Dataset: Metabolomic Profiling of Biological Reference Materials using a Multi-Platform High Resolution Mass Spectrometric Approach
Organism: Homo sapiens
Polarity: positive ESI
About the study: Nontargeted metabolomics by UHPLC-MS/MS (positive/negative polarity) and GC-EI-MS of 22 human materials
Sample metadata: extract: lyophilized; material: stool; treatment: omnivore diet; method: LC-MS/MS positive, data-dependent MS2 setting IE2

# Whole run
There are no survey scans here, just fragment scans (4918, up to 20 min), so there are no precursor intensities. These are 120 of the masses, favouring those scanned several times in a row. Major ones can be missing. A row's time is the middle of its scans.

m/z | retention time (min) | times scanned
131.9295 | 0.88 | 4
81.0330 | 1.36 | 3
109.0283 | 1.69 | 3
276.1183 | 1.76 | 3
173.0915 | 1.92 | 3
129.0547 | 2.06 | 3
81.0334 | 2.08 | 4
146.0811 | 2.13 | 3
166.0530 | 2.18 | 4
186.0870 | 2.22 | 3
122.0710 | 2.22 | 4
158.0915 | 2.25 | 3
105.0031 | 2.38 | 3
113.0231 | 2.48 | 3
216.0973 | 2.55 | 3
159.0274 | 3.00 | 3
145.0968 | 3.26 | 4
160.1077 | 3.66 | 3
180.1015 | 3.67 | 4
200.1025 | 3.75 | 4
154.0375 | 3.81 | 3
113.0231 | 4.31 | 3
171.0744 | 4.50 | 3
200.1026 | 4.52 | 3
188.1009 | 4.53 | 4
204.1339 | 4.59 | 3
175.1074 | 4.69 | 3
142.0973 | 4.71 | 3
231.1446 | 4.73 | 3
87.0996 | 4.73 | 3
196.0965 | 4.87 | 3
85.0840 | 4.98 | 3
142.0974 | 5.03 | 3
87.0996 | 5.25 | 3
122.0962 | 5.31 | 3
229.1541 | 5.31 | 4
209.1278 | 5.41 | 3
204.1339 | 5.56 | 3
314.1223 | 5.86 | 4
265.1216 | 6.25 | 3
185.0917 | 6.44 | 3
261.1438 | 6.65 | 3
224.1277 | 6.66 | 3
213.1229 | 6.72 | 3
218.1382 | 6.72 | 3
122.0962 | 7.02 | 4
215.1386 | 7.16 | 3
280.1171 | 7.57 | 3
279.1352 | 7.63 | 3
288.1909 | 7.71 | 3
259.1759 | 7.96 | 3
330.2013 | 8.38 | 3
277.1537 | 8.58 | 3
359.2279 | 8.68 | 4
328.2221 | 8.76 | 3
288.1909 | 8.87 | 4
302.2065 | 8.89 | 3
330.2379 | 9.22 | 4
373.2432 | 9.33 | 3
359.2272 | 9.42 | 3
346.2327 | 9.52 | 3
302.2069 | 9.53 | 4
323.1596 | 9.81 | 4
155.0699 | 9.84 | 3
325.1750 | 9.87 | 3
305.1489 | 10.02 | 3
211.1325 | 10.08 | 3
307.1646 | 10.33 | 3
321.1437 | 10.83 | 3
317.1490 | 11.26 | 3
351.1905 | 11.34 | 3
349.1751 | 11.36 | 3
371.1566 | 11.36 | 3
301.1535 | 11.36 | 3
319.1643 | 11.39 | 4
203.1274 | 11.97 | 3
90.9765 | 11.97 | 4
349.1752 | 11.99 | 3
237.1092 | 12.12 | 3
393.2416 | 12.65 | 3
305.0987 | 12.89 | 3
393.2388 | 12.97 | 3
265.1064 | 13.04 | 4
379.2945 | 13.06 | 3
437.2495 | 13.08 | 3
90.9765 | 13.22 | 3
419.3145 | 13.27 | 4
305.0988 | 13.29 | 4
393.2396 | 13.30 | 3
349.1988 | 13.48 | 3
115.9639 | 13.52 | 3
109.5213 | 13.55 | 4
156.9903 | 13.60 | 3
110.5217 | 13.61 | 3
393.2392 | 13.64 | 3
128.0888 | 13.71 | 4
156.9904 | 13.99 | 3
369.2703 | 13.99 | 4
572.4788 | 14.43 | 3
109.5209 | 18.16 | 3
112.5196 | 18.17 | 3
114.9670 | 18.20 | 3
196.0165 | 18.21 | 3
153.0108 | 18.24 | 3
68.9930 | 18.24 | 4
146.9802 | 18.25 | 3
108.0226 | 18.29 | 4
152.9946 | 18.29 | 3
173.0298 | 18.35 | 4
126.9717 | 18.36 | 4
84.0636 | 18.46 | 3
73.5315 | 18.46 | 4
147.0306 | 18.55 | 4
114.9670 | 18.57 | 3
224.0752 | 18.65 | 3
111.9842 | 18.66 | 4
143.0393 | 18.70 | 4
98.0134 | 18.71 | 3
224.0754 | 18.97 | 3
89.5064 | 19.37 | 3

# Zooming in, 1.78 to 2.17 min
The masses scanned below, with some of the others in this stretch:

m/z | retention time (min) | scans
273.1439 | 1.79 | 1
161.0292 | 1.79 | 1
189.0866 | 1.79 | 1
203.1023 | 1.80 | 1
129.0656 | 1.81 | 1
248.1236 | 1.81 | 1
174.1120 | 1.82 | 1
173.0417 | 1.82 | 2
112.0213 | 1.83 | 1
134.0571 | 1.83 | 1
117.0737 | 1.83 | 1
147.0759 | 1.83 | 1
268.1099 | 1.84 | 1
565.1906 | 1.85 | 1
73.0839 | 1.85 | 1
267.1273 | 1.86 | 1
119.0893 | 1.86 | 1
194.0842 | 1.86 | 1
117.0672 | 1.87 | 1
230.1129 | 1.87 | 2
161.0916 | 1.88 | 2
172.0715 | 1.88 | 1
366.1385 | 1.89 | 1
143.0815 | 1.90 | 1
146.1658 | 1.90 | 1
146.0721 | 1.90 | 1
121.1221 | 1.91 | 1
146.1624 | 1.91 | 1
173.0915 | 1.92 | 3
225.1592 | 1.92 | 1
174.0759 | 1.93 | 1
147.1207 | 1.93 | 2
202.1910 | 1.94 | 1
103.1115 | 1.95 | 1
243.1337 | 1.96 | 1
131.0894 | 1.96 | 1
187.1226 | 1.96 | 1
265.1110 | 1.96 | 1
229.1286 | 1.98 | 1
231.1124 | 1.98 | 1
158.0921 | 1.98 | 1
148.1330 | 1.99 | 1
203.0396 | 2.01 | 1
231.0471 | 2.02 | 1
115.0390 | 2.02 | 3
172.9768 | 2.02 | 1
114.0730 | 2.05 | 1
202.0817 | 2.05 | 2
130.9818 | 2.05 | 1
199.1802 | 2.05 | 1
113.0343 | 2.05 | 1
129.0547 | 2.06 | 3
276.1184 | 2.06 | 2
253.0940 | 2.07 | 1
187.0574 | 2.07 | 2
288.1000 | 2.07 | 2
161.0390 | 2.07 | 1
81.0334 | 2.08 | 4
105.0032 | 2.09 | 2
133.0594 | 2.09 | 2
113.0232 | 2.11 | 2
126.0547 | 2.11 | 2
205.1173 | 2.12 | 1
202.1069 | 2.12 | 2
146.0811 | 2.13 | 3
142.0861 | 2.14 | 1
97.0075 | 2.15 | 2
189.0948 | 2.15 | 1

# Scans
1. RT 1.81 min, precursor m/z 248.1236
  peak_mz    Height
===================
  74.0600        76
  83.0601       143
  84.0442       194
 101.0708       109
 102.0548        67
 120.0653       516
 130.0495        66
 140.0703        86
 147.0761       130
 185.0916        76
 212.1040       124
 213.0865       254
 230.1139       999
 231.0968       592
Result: Tentatively Glutaminyl-threonine, CC(O)C(NC(=O)C(N)CCC(N)=O)C(=O)O or a related isomer (C9H17N3O5, [M+H]+). Confidence 0.58. Likely class: Carboxylic acids and derivatives.
Peak assignments: 231.0968: C9H15N2O5+ loss of NH3; 230.1139: C9H16N3O4+ loss of H2O; 213.0865: C9H13N2O4+ loss of H2O + NH3; 185.0916: C8H13N2O3+ loss of CH5NO2; 147.0761: C5H11N2O3+; 140.0703: C7H10NO2+; 130.0495: C5H8NO3+; 120.0653: C4H10NO3+; 102.0548: C4H8NO2+; 101.0708: C4H9N2O+; 84.0442: C4H6NO+; 83.0601: C4H7N2+; 74.0600: C3H8NO+

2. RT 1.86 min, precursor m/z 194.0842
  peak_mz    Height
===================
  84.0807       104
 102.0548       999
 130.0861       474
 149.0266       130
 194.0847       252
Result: Ion C7H16NO3S+, likely [M+H]+ of C7H15NO3S; structure open. Confidence 0.98. Likely class: Carboxylic acids and derivatives.
Possible structures for C7H15NO3S [M+H]+ (probability): 19% CCNC(CCS(C)=O)C(=O)O (in silico); 81% other
Peak assignments: 194.0847: precursor; 149.0266: C5H9O3S+ loss of C2H7N; 130.0861: C6H12NO2+ loss of CH4OS; 102.0548: C4H8NO2+ loss of C3H8OS; 84.0807: C5H10N+

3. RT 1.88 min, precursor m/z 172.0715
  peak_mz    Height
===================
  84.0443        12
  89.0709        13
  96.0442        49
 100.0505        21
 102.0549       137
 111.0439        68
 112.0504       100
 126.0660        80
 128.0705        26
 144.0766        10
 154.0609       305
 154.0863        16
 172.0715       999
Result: Ion C6H10N3O3+, likely [M+H]+ of C6H9N3O3; structure open. Confidence 0.95.
Peak assignments: 172.0715: precursor; 154.0609: C6H8N3O2+ loss of H2O; 126.0660: C5H8N3O+ loss of CH2O2; 112.0504: C4H6N3O+ loss of C2H4O2; 102.0549: C4H8NO2+ loss of C2H2N2O; 100.0505: C3H6N3O+ loss of C3H4O2; 96.0442: C5H6NO+ loss of CH4N2O2; 89.0709: C3H9N2O+ loss of C3HNO2

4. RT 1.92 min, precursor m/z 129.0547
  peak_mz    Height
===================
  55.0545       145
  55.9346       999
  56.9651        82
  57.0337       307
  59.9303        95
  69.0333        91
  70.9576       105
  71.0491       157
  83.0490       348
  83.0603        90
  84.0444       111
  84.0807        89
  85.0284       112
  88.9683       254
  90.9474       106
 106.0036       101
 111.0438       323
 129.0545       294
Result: Best ion formula, uncertain: C6H9O3+.

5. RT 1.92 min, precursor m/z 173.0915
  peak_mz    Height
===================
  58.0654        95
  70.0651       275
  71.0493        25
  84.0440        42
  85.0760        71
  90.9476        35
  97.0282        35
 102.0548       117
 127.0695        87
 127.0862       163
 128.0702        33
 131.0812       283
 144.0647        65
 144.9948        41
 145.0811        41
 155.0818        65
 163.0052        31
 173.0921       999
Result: Composition C7H13N2O3+; not identified further. Confidence 1.00. Likely class: Carboxylic acids and derivatives.
Peak assignments: 173.0921: precursor; 155.0818: C7H11N2O2+ loss of H2O; 144.0647: C6H10NO3+ loss of CH3N; 131.0812: C5H11N2O2+ loss of C2H2O; 127.0862: C6H11N2O+ loss of CH2O2; 102.0548: C4H8NO2+ loss of C3H5NO; 97.0282: C5H5O2+ loss of C2H8N2O; 85.0760: C4H9N2+ loss of C3H4O3; 84.0440: C4H6NO+ loss of C3H7NO2; 71.0493: C4H7O+; 70.0651: C4H8N+; 58.0654: C3H8N+

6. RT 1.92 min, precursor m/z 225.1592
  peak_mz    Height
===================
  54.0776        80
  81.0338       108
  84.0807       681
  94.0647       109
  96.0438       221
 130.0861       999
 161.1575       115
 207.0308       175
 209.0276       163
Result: Composition C12H21N2O2+; not identified further. Confidence 0.94.
Peak assignments: 130.0861: C6H12NO2+ loss of C6H9N; 96.0438: C5H6NO+; 94.0647: C6H8N+; 84.0807: C5H10N+; 81.0338: C5H5O+

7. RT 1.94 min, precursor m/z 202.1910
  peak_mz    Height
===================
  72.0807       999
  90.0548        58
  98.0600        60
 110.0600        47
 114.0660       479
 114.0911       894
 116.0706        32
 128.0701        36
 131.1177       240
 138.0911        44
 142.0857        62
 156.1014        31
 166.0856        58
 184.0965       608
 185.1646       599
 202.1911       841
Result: Ion C10H24N3O+, likely [M+H]+ of C10H23N3O; structure open. Confidence 0.92.
Possible structures for C10H23N3O [M+H]+ (probability): 19% N-[4-(4-aminobutylamino)butyl]acetamide, CC(=O)NCCCCNCCCCN; 9% N-[3-(4-aminobutylamino)propyl]propanamide, CCC(=O)NCCCNCCCCN (in silico); 72% other
Peak assignments: 202.1911: precursor; 185.1646: C10H21N2O+ loss of NH3; 131.1177: C6H15N2O+ loss of C4H9N; 114.0911: C6H12NO+ loss of C4H12N2; 110.0600: C6H8NO+; 98.0600: C5H8NO+; 72.0807: C4H10N+

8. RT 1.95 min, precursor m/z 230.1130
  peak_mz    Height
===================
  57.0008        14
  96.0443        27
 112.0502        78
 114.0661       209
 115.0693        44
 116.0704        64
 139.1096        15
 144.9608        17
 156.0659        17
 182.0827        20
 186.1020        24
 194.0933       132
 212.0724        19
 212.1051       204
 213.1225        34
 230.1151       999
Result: Elutes with scan 1, and the two masses fit one molecule, C9H17N3O5, as [M+H]+ there and [M+H-H2O]+ here. Going by this scan only: Precursor loses 2 H2O to 194.0933. Small ions: 116.0704 C5H10NO2+, 114.0661 C4H8N3O+, 112.0502 C4H6N3O+, 96.0443 C5H6NO+. No confident formula. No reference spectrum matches.

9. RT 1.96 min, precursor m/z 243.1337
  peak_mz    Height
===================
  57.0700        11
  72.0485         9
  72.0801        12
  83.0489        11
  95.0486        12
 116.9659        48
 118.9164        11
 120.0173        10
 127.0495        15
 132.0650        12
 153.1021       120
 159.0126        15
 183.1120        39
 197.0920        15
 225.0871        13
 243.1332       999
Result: Precursor loses C2H6O to 197.0920, C2H4O2 to 183.1120. Small ions: 153.1021 C8H13N2O+, 132.0650 C5H10NO3+, 127.0495 C5H7N2O2+, 95.0486 C6H7O+, 83.0489 C5H7O+, 72.0801 C4H10N+, 57.0700 C4H9+. No confident formula. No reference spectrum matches.

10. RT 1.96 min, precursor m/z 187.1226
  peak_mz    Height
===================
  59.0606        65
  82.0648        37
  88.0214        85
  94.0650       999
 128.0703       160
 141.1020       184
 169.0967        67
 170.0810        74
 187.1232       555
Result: Composition C12H15N2+; not identified further. Confidence 0.94.
Peak assignments: 187.1232: precursor; 94.0650: C6H8N+ loss of C6H7N; 59.0606: C2H7N2+

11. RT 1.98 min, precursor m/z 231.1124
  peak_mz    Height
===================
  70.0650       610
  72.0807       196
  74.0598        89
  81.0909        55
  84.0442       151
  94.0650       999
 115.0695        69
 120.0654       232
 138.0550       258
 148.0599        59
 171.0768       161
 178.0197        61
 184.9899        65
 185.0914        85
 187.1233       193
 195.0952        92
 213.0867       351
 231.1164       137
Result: Ion C13H15N2O2+, likely [M+H]+ of C13H14N2O2; structure open. Confidence 0.91.
Peak assignments: 187.1233: C12H15N2+ loss of CO2; 138.0550: C7H8NO2+ loss of C6H7N; 94.0650: C6H8N+; 84.0442: C4H6NO+; 74.0598: C3H8NO+; 72.0807: C4H10N+; 70.0650: C4H8N+

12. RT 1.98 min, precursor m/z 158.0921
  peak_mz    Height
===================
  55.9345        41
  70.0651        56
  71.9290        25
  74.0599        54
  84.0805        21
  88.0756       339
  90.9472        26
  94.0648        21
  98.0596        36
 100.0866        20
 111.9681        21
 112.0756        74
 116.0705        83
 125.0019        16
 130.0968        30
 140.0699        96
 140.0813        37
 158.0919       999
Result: Ion C6H12N3O2+, likely [M+H]+ of C6H11N3O2; structure open. Confidence 0.90.
Peak assignments: 158.0919: precursor; 140.0813: C6H10N3O+ loss of H2O; 130.0968: C5H12N3O+ loss of CO; 116.0705: C5H10NO2+ loss of CH2N2; 100.0866: C4H10N3+ loss of C2H2O2; 98.0596: C5H8NO+ loss of CH4N2O; 88.0756: C4H10NO+ loss of C2H2N2O; 84.0805: C5H10N+ loss of CH2N2O2; 74.0599: C3H8NO+ loss of C3H4N2O; 70.0651: C4H8N+ loss of C2H4N2O2

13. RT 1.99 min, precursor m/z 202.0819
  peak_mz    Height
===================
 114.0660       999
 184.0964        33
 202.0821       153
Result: Ion C7H12N3O4+, likely [M+H]+ of C7H11N3O4; structure open. Confidence 0.77.
Peak assignments: 202.0821: precursor; 114.0660: C4H8N3O+ loss of C3H4O3

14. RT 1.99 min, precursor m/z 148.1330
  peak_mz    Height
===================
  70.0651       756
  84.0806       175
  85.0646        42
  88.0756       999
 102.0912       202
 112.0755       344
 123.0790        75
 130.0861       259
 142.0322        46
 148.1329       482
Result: Composition C7H18NO2+; not identified further. Confidence 0.99.
Peak assignments: 148.1329: precursor; 102.0912: C5H12NO+ loss of C2H6O; 88.0756: C4H10NO+ loss of C3H8O; 85.0646: C5H9O+; 84.0806: C5H10N+; 70.0651: C4H8N+

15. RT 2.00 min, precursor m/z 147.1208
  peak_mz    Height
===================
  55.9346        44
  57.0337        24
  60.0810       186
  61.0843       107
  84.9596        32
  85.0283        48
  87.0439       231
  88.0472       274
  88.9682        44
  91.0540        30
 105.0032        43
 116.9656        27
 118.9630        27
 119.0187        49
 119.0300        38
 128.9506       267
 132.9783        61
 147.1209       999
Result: Composition C7H16NO2+; not identified further. What was isolated is the M+1 isotope of that ion.

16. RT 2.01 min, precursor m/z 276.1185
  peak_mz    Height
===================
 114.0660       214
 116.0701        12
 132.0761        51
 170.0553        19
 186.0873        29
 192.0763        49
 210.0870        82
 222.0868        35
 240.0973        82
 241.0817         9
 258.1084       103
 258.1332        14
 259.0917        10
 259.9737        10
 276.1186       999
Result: Composition C10H18N3O6+; not identified further. Confidence 0.98.
Peak assignments: 276.1186: precursor; 259.0917: C10H15N2O6+ loss of NH3; 258.1084: C10H16N3O5+ loss of H2O; 241.0817: C10H13N2O5+ loss of H2O + NH3; 240.0973: C10H14N3O4+ loss of 2 H2O; 222.0868: C10H12N3O3+ loss of 3 H2O; 210.0870: C9H12N3O3+; 192.0763: C9H10N3O2+; 186.0873: C7H12N3O3+ loss of C3H6O3; 170.0553: C6H8N3O3+; 132.0761: C4H10N3O2+; 114.0660: C4H8N3O+

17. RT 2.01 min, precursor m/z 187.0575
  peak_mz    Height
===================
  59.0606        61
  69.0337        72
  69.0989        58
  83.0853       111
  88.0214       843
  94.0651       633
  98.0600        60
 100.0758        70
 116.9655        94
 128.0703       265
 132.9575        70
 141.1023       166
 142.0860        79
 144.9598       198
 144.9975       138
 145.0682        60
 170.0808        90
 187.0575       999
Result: Composition C6H12NaO5+; not identified further. This ion alone may not settle the call.

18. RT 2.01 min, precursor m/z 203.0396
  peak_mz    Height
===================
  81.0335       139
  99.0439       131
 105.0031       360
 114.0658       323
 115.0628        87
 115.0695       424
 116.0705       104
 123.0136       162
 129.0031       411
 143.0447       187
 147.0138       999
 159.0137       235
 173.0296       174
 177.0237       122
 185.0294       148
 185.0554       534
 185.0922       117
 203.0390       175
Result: Precursor loses H2O to 185.0294, CH2O to 173.0296. No confident formula. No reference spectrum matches.

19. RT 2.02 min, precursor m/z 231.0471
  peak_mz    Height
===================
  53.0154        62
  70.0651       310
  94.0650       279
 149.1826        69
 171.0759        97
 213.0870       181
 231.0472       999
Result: No confident formula. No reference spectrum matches.

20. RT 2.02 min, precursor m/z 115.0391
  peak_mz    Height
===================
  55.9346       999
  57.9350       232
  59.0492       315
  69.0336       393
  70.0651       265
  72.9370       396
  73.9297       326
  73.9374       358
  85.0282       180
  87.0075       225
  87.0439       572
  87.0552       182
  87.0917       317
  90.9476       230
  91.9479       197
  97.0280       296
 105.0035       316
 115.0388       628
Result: Precursor loses H2O to 97.0280, CO to 87.0439, C2H4 to 87.0075, CH2O2 to 69.0336. Small ions: 97.0280 C5H5O2+, 87.0439 C4H7O2+, 87.0075 C3H3O3+, 85.0282 C4H5O2+, 69.0336 C4H5O+, 59.0492 C3H7O+. No confident formula. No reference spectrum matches.

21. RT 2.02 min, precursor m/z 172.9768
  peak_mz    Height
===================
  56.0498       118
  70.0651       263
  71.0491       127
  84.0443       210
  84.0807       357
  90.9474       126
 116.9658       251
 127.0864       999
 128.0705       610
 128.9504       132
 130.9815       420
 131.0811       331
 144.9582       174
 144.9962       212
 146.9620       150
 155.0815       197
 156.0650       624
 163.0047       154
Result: No confident formula. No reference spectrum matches.

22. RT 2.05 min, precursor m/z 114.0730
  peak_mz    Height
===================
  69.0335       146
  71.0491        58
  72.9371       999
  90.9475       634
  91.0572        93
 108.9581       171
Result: No confident formula. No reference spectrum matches.

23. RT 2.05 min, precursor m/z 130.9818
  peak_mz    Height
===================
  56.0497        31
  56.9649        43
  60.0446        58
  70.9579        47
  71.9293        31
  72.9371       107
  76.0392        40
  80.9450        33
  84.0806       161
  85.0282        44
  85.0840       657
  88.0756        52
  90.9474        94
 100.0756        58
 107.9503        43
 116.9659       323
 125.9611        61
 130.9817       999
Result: Likely inorganic or metal-containing ion. Confidence 0.80.

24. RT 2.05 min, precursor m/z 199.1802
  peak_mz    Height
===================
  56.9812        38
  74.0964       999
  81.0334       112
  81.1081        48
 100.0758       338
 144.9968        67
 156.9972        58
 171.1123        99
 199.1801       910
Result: Ion C11H23N2O+, likely [M+H]+ of C11H22N2O; structure open. Confidence 0.95. Likely class: Organic carbonic acids and derivatives.
Possible structures for C11H22N2O [M+H]+ (probability): 18% 3-cyclohexyl-1,1-diethylurea, CCN(CC)C(=O)NC1CCCCC1; 4% 3-(cyclopentylmethyl)-1,1-diethylurea, CCN(CC)C(=O)NCC1CCCC1; 78% other
Peak assignments: 199.1801: precursor; 100.0758: C5H10NO+ loss of C6H13N; 81.0334: C5H5O+; 74.0964: C4H12N+

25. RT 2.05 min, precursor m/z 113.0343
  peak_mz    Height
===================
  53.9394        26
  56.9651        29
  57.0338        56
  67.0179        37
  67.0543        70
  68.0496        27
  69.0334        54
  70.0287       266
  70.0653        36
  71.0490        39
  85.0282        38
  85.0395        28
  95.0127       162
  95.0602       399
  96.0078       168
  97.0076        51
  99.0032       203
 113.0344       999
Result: Ion C4H5N2O2+, likely [M+H]+ of C4H4N2O2; structure open.

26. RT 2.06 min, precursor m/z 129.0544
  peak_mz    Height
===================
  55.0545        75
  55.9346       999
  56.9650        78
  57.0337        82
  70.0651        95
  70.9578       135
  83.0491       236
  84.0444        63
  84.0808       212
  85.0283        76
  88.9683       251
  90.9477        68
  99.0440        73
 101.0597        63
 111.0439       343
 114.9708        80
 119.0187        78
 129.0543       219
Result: Precursor loses H2O to 111.0439, CH2O2 to 83.0491. Small ions: 111.0439 C6H7O2+, 101.0597 C5H9O2+, 99.0440 C5H7O2+, 85.0283 C4H5O2+, 84.0444 C4H6NO+, 83.0491 C5H7O+, 57.0337 C3H5O+, 55.0545 C4H7+. No confident formula. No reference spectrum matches.

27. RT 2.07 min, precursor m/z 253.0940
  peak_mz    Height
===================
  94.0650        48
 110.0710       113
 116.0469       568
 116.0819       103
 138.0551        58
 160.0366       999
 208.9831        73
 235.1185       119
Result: Small ions: 138.0551 C7H8NO2+, 116.0819 C4H10N3O+, 110.0710 C5H8N3+. No confident formula. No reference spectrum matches.

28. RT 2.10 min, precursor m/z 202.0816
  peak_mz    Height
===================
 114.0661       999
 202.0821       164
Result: Ion C7H12N3O4+, likely [M+H]+ of C7H11N3O4; structure open. Confidence 0.77.
Peak assignments: 202.0821: precursor; 114.0661: C4H8N3O+ loss of C3H4O3

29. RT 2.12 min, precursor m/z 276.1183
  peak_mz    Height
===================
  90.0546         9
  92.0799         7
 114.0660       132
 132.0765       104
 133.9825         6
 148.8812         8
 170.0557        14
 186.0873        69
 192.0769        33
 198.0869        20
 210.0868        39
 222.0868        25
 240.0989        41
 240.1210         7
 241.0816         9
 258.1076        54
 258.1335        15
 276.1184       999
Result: Best ion formula, uncertain: C10H18N3O6+. Confidence 0.65.
Peak assignments: 276.1184: precursor; 258.1076: C10H16N3O5+ loss of H2O; 241.0816: C10H13N2O5+ loss of H2O + NH3; 222.0868: C10H12N3O3+ loss of 3 H2O; 210.0868: C9H12N3O3+; 198.0869: C8H12N3O3+ loss of C2H6O3; 192.0769: C9H10N3O2+; 186.0873: C7H12N3O3+ loss of C3H6O3; 170.0557: C6H8N3O3+; 132.0765: C4H10N3O2+; 114.0660: C4H8N3O+; 90.0546: C3H8NO2+

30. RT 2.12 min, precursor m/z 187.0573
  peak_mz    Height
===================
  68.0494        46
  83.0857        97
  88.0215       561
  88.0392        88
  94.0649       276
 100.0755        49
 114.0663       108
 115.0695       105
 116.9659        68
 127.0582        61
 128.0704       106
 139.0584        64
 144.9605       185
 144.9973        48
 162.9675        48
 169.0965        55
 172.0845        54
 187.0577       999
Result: Composition C6H12NaO5+; not identified further. This ion alone may not settle the call.

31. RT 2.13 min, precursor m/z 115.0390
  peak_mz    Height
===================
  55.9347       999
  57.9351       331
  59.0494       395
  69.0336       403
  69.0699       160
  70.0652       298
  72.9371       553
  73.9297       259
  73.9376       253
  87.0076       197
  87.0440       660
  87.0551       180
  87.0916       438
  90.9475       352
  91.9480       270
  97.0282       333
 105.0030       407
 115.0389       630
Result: Precursor loses H2O to 97.0282, CO to 87.0440, C2H4 to 87.0076, CH2O2 to 69.0336. Small ions: 97.0282 C5H5O2+, 87.0440 C4H7O2+, 87.0076 C3H3O3+, 69.0336 C4H5O+, 59.0494 C3H7O+. No confident formula. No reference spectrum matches.

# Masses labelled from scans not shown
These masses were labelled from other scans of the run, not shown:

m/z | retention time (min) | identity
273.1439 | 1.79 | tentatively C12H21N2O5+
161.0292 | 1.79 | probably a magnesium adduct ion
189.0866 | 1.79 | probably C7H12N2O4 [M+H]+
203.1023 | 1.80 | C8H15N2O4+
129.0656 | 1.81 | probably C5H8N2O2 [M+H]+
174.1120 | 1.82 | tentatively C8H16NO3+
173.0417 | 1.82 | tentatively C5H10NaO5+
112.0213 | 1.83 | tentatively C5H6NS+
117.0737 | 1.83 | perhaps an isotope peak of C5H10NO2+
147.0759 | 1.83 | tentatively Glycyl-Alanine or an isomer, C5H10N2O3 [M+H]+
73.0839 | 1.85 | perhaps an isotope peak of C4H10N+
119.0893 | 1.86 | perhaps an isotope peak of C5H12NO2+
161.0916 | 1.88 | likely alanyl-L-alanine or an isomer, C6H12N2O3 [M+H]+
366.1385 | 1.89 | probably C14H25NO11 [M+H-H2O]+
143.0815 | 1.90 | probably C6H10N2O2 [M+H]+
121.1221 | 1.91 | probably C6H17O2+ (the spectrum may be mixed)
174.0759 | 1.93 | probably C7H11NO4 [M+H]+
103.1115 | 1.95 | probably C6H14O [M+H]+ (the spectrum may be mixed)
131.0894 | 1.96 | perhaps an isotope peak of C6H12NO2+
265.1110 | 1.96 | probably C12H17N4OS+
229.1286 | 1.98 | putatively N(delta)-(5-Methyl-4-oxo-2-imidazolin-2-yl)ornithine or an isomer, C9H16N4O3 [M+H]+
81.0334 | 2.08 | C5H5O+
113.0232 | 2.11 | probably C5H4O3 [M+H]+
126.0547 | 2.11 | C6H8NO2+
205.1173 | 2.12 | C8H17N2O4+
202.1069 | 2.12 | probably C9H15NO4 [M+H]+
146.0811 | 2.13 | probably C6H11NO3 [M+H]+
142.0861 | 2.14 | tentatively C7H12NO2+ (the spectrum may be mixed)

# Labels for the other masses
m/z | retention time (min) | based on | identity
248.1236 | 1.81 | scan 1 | tentatively Glutaminyl-threonine or an isomer, C9H17N3O5 [M+H]+
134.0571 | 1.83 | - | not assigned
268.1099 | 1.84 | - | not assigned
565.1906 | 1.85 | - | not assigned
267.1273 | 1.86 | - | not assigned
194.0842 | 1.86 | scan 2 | probably C7H15NO3S [M+H]+
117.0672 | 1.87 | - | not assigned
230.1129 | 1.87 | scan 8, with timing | probably [M+H-H2O]+ of the molecule that gives 248.1236 (tentatively Glutaminyl-threonine or an isomer)
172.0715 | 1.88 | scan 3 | probably C6H9N3O3 [M+H]+
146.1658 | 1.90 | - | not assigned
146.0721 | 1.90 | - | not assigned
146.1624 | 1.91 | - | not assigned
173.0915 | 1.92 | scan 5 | C7H13N2O3+
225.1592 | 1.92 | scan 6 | C12H21N2O2+
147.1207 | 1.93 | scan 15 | perhaps an isotope peak of C7H16NO2+
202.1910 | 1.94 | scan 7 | probably C10H23N3O [M+H]+
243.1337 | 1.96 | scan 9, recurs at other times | not assigned (perhaps background, or a peak's tail)
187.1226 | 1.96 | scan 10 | C12H15N2+
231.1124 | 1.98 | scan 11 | probably C13H14N2O2 [M+H]+
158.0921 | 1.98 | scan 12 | probably C6H11N3O2 [M+H]+
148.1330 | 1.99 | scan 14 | C7H18NO2+
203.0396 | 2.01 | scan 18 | not assigned
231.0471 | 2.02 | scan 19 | not assigned
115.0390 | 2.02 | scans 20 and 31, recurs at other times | not assigned (perhaps background, or a peak's tail)
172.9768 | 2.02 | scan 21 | not assigned
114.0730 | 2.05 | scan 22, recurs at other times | not assigned (perhaps background, or a peak's tail)
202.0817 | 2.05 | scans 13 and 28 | probably C7H11N3O4 [M+H]+
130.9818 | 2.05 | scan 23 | probably an inorganic or metal-containing ion
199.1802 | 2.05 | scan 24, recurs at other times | probably C11H22N2O [M+H]+ (perhaps background, or a peak's tail)
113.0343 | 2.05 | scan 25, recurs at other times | probably C4H4N2O2 [M+H]+ (perhaps background, or a peak's tail)
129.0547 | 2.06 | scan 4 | tentatively C6H9O3+
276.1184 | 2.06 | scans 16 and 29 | C10H18N3O6+
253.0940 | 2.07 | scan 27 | not assigned
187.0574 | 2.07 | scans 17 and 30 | probably C6H12NaO5+
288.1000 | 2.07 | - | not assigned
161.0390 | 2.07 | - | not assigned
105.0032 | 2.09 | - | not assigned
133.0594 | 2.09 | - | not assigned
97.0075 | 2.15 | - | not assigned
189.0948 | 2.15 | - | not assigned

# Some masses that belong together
- At 1.81 min, 2 masses probably come from one molecule, tentatively Glutaminyl-threonine or an isomer (C9H17N3O5): 248.1236 [M+H]+ and 230.1129 [M+H-H2O]+.